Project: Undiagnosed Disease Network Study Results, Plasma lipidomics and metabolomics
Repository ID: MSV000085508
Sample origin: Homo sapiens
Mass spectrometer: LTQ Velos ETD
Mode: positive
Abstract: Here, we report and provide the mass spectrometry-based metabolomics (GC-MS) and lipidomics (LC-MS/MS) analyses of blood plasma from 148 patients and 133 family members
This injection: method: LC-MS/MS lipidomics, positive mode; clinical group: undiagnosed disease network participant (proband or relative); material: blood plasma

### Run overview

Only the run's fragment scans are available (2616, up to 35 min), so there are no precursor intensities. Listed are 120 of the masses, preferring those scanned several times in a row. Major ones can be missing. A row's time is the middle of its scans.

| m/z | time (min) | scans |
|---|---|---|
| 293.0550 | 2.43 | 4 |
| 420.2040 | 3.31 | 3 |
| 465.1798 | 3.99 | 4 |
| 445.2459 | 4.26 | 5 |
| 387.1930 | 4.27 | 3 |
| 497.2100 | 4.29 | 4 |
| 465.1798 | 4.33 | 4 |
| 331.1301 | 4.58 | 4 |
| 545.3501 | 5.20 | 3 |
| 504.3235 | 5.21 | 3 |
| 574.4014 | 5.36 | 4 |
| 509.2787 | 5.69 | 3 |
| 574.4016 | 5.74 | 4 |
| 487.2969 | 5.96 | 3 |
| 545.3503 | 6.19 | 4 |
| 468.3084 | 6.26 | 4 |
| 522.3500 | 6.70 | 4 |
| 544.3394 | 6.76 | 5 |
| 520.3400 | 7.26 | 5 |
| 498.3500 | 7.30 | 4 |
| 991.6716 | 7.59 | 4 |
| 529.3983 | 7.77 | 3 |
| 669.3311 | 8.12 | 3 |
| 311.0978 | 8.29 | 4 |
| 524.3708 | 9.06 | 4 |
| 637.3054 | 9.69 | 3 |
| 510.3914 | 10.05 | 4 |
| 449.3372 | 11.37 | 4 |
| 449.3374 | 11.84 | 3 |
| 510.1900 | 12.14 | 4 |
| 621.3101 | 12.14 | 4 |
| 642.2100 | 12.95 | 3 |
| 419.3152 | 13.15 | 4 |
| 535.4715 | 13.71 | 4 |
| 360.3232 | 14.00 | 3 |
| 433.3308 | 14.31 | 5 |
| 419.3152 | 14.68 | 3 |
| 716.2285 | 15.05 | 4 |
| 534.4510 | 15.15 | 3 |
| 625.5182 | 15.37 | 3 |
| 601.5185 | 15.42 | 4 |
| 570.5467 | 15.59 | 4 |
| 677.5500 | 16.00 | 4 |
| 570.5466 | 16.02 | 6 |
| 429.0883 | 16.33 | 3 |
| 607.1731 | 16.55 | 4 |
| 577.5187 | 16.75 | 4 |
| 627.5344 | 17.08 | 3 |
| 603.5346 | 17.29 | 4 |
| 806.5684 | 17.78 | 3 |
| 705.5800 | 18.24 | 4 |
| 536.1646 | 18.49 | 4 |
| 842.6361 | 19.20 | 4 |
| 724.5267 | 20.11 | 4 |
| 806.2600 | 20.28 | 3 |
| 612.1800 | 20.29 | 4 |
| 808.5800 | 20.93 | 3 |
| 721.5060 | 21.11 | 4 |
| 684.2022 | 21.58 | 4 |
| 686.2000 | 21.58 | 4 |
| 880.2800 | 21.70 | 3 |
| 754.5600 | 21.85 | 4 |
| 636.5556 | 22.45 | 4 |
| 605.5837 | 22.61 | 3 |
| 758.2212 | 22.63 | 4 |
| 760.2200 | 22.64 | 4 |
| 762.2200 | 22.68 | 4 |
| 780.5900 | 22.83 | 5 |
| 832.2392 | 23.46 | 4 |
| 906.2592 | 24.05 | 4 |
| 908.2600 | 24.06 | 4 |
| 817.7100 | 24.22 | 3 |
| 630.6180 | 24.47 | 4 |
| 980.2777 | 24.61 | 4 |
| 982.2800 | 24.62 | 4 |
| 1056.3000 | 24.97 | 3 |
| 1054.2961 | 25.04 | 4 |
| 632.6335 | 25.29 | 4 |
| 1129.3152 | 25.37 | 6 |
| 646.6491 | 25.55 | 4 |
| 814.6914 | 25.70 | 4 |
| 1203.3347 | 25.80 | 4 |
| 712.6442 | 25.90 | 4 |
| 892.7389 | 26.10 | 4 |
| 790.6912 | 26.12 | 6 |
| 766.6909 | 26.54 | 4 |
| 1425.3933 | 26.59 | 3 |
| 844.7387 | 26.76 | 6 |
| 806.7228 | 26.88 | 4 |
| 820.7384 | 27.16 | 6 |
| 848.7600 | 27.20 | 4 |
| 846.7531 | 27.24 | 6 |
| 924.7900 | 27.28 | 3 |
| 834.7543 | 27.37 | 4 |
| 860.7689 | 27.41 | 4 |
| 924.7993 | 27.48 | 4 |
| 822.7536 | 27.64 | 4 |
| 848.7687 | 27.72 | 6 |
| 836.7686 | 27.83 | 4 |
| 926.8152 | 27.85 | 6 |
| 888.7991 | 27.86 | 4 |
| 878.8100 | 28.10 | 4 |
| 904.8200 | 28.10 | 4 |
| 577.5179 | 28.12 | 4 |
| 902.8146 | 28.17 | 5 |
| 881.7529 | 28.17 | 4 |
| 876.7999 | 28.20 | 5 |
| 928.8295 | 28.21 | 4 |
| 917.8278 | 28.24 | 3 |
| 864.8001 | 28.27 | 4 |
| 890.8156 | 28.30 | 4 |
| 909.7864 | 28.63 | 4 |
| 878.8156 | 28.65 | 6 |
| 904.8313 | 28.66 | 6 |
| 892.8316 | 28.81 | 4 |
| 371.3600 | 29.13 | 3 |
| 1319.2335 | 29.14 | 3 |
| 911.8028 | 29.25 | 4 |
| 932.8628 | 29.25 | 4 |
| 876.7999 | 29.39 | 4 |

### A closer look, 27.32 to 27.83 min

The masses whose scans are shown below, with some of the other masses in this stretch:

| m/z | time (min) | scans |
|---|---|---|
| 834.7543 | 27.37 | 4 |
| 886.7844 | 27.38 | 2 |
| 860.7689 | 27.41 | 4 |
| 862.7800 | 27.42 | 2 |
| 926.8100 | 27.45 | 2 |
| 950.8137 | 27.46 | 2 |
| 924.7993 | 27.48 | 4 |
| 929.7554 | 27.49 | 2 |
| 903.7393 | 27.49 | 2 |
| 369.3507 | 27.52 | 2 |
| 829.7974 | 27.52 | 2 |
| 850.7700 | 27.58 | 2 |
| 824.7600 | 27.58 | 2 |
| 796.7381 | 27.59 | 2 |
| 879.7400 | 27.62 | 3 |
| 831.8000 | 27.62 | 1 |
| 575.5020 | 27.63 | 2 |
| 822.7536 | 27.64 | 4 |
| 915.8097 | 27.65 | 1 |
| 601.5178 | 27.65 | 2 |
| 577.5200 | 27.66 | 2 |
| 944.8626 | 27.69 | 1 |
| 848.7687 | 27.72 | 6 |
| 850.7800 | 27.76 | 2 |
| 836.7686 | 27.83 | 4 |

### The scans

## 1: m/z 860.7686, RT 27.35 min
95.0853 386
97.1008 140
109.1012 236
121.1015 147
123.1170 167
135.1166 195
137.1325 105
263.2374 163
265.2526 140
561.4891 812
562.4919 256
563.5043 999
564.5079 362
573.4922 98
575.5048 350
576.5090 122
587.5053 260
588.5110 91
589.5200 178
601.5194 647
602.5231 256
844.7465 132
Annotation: [M+NH4]+ of TG 51:3, C54H98O6 (rule-based lipid annotation). Only the total of carbons and double bonds is known.
Peak formulas, by exact mass: 95.0853 = C7H11+ | 97.1008 = C7H13+ | 109.1012 = C8H13+ | 121.1015 = C9H13+ | 123.1170 = C9H15+ | 135.1166 = C10H15+ | 137.1325 = C10H17+ | 263.2374 = C18H31O+ | 265.2526 = C18H33O+ | 561.4891 = C36H65O4+ | 563.5043 = C36H67O4+ | 575.5048 = C37H67O4+ | 587.5053 = C38H67O4+ | 589.5200 = C38H69O4+ | 601.5194 = C39H69O4+

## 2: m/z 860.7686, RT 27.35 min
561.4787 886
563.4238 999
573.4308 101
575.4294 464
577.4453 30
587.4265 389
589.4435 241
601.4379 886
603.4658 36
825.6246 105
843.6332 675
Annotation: Best ion formula, uncertain: C54H102NO6+. Some main peaks are unassigned, so the spectrum may be mixed.

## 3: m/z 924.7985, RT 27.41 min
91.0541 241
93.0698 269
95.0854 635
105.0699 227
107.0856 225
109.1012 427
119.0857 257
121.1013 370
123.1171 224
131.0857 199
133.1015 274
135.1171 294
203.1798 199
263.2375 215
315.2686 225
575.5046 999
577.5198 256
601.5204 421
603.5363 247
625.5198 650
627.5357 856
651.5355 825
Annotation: triacylglycerol; TG 56:6; C59H102O6; [M+NH4]+. Only the total of carbons and double bonds is known.
Peak formulas, by exact mass: 91.0541 = C7H7+ | 93.0698 = C7H9+ | 95.0854 = C7H11+ | 105.0699 = C8H9+ | 107.0856 = C8H11+ | 109.1012 = C8H13+ | 119.0857 = C9H11+ | 121.1013 = C9H13+ | 123.1171 = C9H15+ | 131.0857 = C10H11+ | 133.1015 = C10H13+ | 135.1171 = C10H15+ | 203.1798 = C15H23+ | 263.2375 = C18H31O+ | 315.2686 = C22H35O+ | 575.5046 = C37H67O4+ | 577.5198 = C37H69O4+ | 601.5204 = C39H69O4+ | 603.5363 = C39H71O4+ | 625.5198 = C41H69O4+ | 627.5357 = C41H71O4+ | 651.5355 = C43H71O4+

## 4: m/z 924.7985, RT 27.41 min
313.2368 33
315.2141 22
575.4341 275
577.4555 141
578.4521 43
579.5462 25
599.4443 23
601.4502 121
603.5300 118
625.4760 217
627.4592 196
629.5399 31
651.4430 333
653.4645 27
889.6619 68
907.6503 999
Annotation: Best ion formula, uncertain: C59H106NO6+. Some main peaks are unassigned, so the spectrum may be mixed.

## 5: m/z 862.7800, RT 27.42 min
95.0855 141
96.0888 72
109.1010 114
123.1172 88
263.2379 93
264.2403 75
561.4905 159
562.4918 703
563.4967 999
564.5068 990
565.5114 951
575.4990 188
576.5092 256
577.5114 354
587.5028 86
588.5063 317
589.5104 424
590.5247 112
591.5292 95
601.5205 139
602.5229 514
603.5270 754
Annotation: Best ion formula, uncertain: C54H102NO6+. The selected precursor is its M+2 isotope peak.

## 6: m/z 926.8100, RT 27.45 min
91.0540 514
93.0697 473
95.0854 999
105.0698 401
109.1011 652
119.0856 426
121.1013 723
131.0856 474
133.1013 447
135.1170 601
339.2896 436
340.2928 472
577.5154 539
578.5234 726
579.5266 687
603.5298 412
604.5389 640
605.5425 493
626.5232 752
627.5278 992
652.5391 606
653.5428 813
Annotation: Best ion formula, uncertain: C59H106NO6+.

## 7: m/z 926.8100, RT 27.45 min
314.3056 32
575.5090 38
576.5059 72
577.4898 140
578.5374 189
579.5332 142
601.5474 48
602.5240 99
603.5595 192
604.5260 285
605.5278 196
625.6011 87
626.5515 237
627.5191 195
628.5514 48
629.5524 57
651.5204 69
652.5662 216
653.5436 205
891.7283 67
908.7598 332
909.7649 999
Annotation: Best ion formula, uncertain: C59H106NO6+. The selected precursor is its M+2 isotope peak.

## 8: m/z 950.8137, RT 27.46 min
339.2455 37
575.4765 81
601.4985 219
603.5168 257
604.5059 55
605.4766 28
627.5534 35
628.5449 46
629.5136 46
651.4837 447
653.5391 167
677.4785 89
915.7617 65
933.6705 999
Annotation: Best ion formula, uncertain: C61H108NO6+. Some main peaks are unassigned, so the spectrum may be mixed.

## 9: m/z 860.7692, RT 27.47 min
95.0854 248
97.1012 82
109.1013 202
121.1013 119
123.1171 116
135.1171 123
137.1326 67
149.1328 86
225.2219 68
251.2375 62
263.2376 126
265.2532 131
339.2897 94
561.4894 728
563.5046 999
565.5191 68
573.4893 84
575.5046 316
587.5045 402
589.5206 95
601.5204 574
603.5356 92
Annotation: triacylglycerol; TG 51:3; C54H98O6; [M+NH4]+. Sum composition; the individual chains are not resolved.
Peak formulas, by exact mass: 95.0854 = C7H11+ | 97.1012 = C7H13+ | 109.1013 = C8H13+ | 121.1013 = C9H13+ | 123.1171 = C9H15+ | 135.1171 = C10H15+ | 137.1326 = C10H17+ | 149.1328 = C11H17+ | 225.2219 = C15H29O+ | 251.2375 = C17H31O+ | 263.2376 = C18H31O+ | 265.2532 = C18H33O+ | 339.2897 = C21H39O3+ | 561.4894 = C36H65O4+ | 563.5046 = C36H67O4+ | 565.5191 = C36H69O4+ | 573.4893 = C37H65O4+ | 575.5046 = C37H67O4+ | 587.5045 = C38H67O4+ | 589.5206 = C38H69O4+ | 601.5204 = C39H69O4+ | 603.5356 = C39H71O4+

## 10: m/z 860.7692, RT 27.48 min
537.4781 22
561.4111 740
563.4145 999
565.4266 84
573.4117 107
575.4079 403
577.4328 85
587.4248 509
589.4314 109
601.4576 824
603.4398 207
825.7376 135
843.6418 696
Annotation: Best ion formula, uncertain: C54H102NO6+. Some main peaks are unassigned, so the spectrum may be mixed.

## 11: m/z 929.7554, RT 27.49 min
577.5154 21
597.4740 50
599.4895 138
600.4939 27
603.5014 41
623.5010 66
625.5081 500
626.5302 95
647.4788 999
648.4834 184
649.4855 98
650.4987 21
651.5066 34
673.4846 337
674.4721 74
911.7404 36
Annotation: Elutes with scan 3, and the two masses fit one molecule, C59H102O6, as [M+NH4]+ there and [M+Na]+ here. That would make the ion C59H102NaO6+.

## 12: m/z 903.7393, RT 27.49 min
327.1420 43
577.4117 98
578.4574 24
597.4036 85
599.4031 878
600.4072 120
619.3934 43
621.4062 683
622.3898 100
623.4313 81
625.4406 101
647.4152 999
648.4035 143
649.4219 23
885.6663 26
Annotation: The ion is C57H100NaO6+. A better scan would help confirm this. Some main peaks are unassigned, so the spectrum may be mixed.

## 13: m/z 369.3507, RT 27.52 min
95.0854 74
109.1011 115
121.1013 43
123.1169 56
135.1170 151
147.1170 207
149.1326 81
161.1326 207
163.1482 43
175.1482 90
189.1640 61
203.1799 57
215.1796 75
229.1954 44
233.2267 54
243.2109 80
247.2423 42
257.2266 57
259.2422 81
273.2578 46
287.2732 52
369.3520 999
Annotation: The ion is C27H45+. Confidence 1.00.
Peak formulas, by exact mass: 95.0854 = C7H11+ | 109.1011 = C8H13+ | 121.1013 = C9H13+ | 123.1169 = C9H15+ | 135.1170 = C10H15+ | 147.1170 = C11H15+ | 149.1326 = C11H17+ | 161.1326 = C12H17+ | 163.1482 = C12H19+ | 175.1482 = C13H19+ | 189.1640 = C14H21+ | 203.1799 = C15H23+ | 215.1796 = C16H23+ | 229.1954 = C17H25+ | 233.2267 = C17H29+ | 243.2109 = C18H27+ | 247.2423 = C18H31+ | 257.2266 = C19H29+ | 259.2422 = C19H31+ | 273.2578 = C20H33+ | 287.2732 = C21H35+ | 369.3520 = C27H45+ (precursor)

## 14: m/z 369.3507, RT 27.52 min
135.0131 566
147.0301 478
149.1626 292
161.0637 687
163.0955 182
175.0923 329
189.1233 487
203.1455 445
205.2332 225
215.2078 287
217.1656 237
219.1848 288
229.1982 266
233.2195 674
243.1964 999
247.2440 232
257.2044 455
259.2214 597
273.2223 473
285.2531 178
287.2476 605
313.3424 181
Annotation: The ion is C27H45+. A better scan would help confirm this. Some main peaks are unassigned, so the spectrum may be mixed.

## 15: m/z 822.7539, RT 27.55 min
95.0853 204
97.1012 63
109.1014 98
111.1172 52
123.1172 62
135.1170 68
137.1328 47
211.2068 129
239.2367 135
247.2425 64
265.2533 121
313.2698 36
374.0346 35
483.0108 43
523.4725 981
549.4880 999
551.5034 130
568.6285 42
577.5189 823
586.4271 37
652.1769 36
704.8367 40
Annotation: [M+NH4]+ of TG 48:1, C51H96O6 (rule-based lipid annotation).
Peak formulas, by exact mass: 95.0853 = C7H11+ | 97.1012 = C7H13+ | 109.1014 = C8H13+ | 111.1172 = C8H15+ | 123.1172 = C9H15+ | 135.1170 = C10H15+ | 137.1328 = C10H17+ | 239.2367 = C16H31O+ | 247.2425 = C18H31+ | 265.2533 = C18H33O+ | 523.4725 = C33H63O4+ | 549.4880 = C35H65O4+ | 551.5034 = C35H67O4+ | 577.5189 = C37H69O4+

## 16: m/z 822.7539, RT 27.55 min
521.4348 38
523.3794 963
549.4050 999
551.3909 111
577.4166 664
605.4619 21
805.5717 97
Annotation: Best ion formula, uncertain: C51H100NO6+. A better scan would help confirm this. Some main peaks are unassigned, so the spectrum may be mixed.

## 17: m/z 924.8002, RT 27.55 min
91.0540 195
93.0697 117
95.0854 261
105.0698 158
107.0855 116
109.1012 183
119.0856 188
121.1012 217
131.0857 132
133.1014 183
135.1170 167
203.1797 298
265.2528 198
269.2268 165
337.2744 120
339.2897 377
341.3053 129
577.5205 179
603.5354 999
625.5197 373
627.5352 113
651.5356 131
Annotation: Lipid: TG 56:6 (C59H102O6, [M+NH4]+). Only the total of carbons and double bonds is known.
Peak formulas, by exact mass: 91.0540 = C7H7+ | 93.0697 = C7H9+ | 95.0854 = C7H11+ | 105.0698 = C8H9+ | 107.0855 = C8H11+ | 109.1012 = C8H13+ | 119.0856 = C9H11+ | 121.1012 = C9H13+ | 131.0857 = C10H11+ | 133.1014 = C10H13+ | 135.1170 = C10H15+ | 203.1797 = C15H23+ | 265.2528 = C18H33O+ | 269.2268 = C20H29+ | 337.2744 = C21H37O3+ | 339.2897 = C21H39O3+ | 341.3053 = C21H41O3+ | 577.5205 = C37H69O4+ | 603.5354 = C39H71O4+ | 625.5197 = C41H69O4+ | 627.5352 = C41H71O4+ | 651.5356 = C43H71O4+

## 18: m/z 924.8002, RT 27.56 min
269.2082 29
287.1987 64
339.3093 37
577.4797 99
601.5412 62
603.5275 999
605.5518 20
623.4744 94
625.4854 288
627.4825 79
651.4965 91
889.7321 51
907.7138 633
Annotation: The ion is C59H106NO6+.

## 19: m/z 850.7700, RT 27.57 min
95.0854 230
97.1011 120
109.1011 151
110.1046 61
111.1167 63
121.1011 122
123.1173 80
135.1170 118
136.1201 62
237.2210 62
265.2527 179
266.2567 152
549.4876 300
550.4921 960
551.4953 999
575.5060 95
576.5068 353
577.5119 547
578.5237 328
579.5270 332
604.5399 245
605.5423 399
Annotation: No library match. No formula scored well. Fragments with one fitting formula: 135.1170 C10H15+, 123.1173 C9H15+, 121.1011 C9H13+, 111.1167 C8H15+, 109.1011 C8H13+, 97.1011 C7H13+, 95.0854 C7H11+.

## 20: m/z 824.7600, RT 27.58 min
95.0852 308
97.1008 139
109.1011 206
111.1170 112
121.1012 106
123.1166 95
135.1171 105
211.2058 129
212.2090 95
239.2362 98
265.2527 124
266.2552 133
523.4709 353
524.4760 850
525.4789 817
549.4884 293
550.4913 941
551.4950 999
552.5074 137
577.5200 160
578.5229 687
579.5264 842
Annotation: Best ion formula, uncertain: C51H100NO6+. The selected precursor is its M+2 isotope peak.

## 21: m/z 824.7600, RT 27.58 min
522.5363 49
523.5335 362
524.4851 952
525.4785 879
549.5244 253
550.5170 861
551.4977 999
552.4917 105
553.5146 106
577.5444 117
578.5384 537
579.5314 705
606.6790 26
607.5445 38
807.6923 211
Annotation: Best ion formula, uncertain: C51H100NO6+. The selected precursor is its M+2 isotope peak.

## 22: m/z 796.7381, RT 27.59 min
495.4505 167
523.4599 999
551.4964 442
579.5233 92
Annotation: The ion is C49H98NO6+. Confidence 1.00.

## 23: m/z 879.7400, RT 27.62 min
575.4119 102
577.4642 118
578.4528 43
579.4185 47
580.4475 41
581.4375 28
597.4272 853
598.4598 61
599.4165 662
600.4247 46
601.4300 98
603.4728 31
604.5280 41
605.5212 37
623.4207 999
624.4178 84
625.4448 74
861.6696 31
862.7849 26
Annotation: The ion is C55H100NaO6+. A better scan would help confirm this. Some main peaks are unassigned, so the spectrum may be mixed.

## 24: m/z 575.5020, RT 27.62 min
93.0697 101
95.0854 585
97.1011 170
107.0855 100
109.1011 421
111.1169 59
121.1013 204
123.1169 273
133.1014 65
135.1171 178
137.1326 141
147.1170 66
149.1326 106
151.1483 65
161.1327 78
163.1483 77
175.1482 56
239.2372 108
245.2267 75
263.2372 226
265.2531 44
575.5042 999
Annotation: The ion is C37H67O4+. Confidence 0.99. Class: Glycerolipids.
Peak formulas, by exact mass: 93.0697 = C7H9+ | 95.0854 = C7H11+ | 97.1011 = C7H13+ | 107.0855 = C8H11+ | 109.1011 = C8H13+ | 111.1169 = C8H15+ | 121.1013 = C9H13+ | 123.1169 = C9H15+ | 133.1014 = C10H13+ | 135.1171 = C10H15+ | 137.1326 = C10H17+ | 147.1170 = C11H15+ | 149.1326 = C11H17+ | 151.1483 = C11H19+ | 161.1327 = C12H17+ | 163.1483 = C12H19+ | 175.1482 = C13H19+ | 239.2372 = C16H31O+ | 245.2267 = C18H29+ | 263.2372 = C18H31O+ | 265.2531 = C18H33O+ | 575.5042 = C37H67O4+ (precursor)

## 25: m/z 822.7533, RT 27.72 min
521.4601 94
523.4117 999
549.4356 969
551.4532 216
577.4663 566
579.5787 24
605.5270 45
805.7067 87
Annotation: Best ion formula, uncertain: C51H100NO6+. A better scan would help confirm this. Some main peaks are unassigned, so the spectrum may be mixed.

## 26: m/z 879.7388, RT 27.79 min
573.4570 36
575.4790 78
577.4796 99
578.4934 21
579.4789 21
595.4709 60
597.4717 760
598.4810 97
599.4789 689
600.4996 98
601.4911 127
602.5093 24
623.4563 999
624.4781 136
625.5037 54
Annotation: The ion is C55H100NaO6+. A better scan would help confirm this. Some main peaks are unassigned, so the spectrum may be mixed.

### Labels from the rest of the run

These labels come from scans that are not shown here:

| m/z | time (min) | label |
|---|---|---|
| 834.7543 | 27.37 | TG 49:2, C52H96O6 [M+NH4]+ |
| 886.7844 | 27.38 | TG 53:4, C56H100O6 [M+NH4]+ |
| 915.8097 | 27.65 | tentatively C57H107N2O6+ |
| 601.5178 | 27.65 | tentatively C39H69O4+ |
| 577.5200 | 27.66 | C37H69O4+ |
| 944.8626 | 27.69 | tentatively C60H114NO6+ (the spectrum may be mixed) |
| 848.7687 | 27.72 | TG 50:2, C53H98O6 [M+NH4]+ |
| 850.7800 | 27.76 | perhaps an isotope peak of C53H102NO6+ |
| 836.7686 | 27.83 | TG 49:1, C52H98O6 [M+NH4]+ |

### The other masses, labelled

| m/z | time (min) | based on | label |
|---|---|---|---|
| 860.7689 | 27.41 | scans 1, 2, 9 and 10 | TG 51:3, C54H98O6 [M+NH4]+ |
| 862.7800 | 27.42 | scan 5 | perhaps an isotope peak of C54H102NO6+ |
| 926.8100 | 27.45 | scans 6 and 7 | perhaps an isotope peak of C59H106NO6+ |
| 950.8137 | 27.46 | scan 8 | tentatively C61H108NO6+ (the spectrum may be mixed) |
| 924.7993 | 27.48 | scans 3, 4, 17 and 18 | TG 56:6, C59H102O6 [M+NH4]+ |
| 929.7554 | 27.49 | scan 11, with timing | probably [M+Na]+ of the molecule that gives 924.7993 (TG 56:6) |
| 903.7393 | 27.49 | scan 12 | probably C57H100NaO6+ (the spectrum may be mixed) |
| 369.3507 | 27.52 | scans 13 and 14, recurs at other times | C27H45+ (perhaps background, or a peak's tail) |
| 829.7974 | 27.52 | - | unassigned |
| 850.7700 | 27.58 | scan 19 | unassigned |
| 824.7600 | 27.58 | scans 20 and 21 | perhaps an isotope peak of C51H100NO6+ |
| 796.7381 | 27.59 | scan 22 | C49H98NO6+ |
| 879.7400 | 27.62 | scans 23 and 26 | probably C55H100NaO6+ (the spectrum may be mixed) |
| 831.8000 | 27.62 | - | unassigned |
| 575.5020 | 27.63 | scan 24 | C37H67O4+ |
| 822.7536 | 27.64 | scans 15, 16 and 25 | TG 48:1, C51H96O6 [M+NH4]+ |

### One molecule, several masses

- At 27.48 min, 2 masses probably come from one molecule, TG 56:6 (C59H102O6): 924.7993 [M+NH4]+ and 929.7554 [M+Na]+.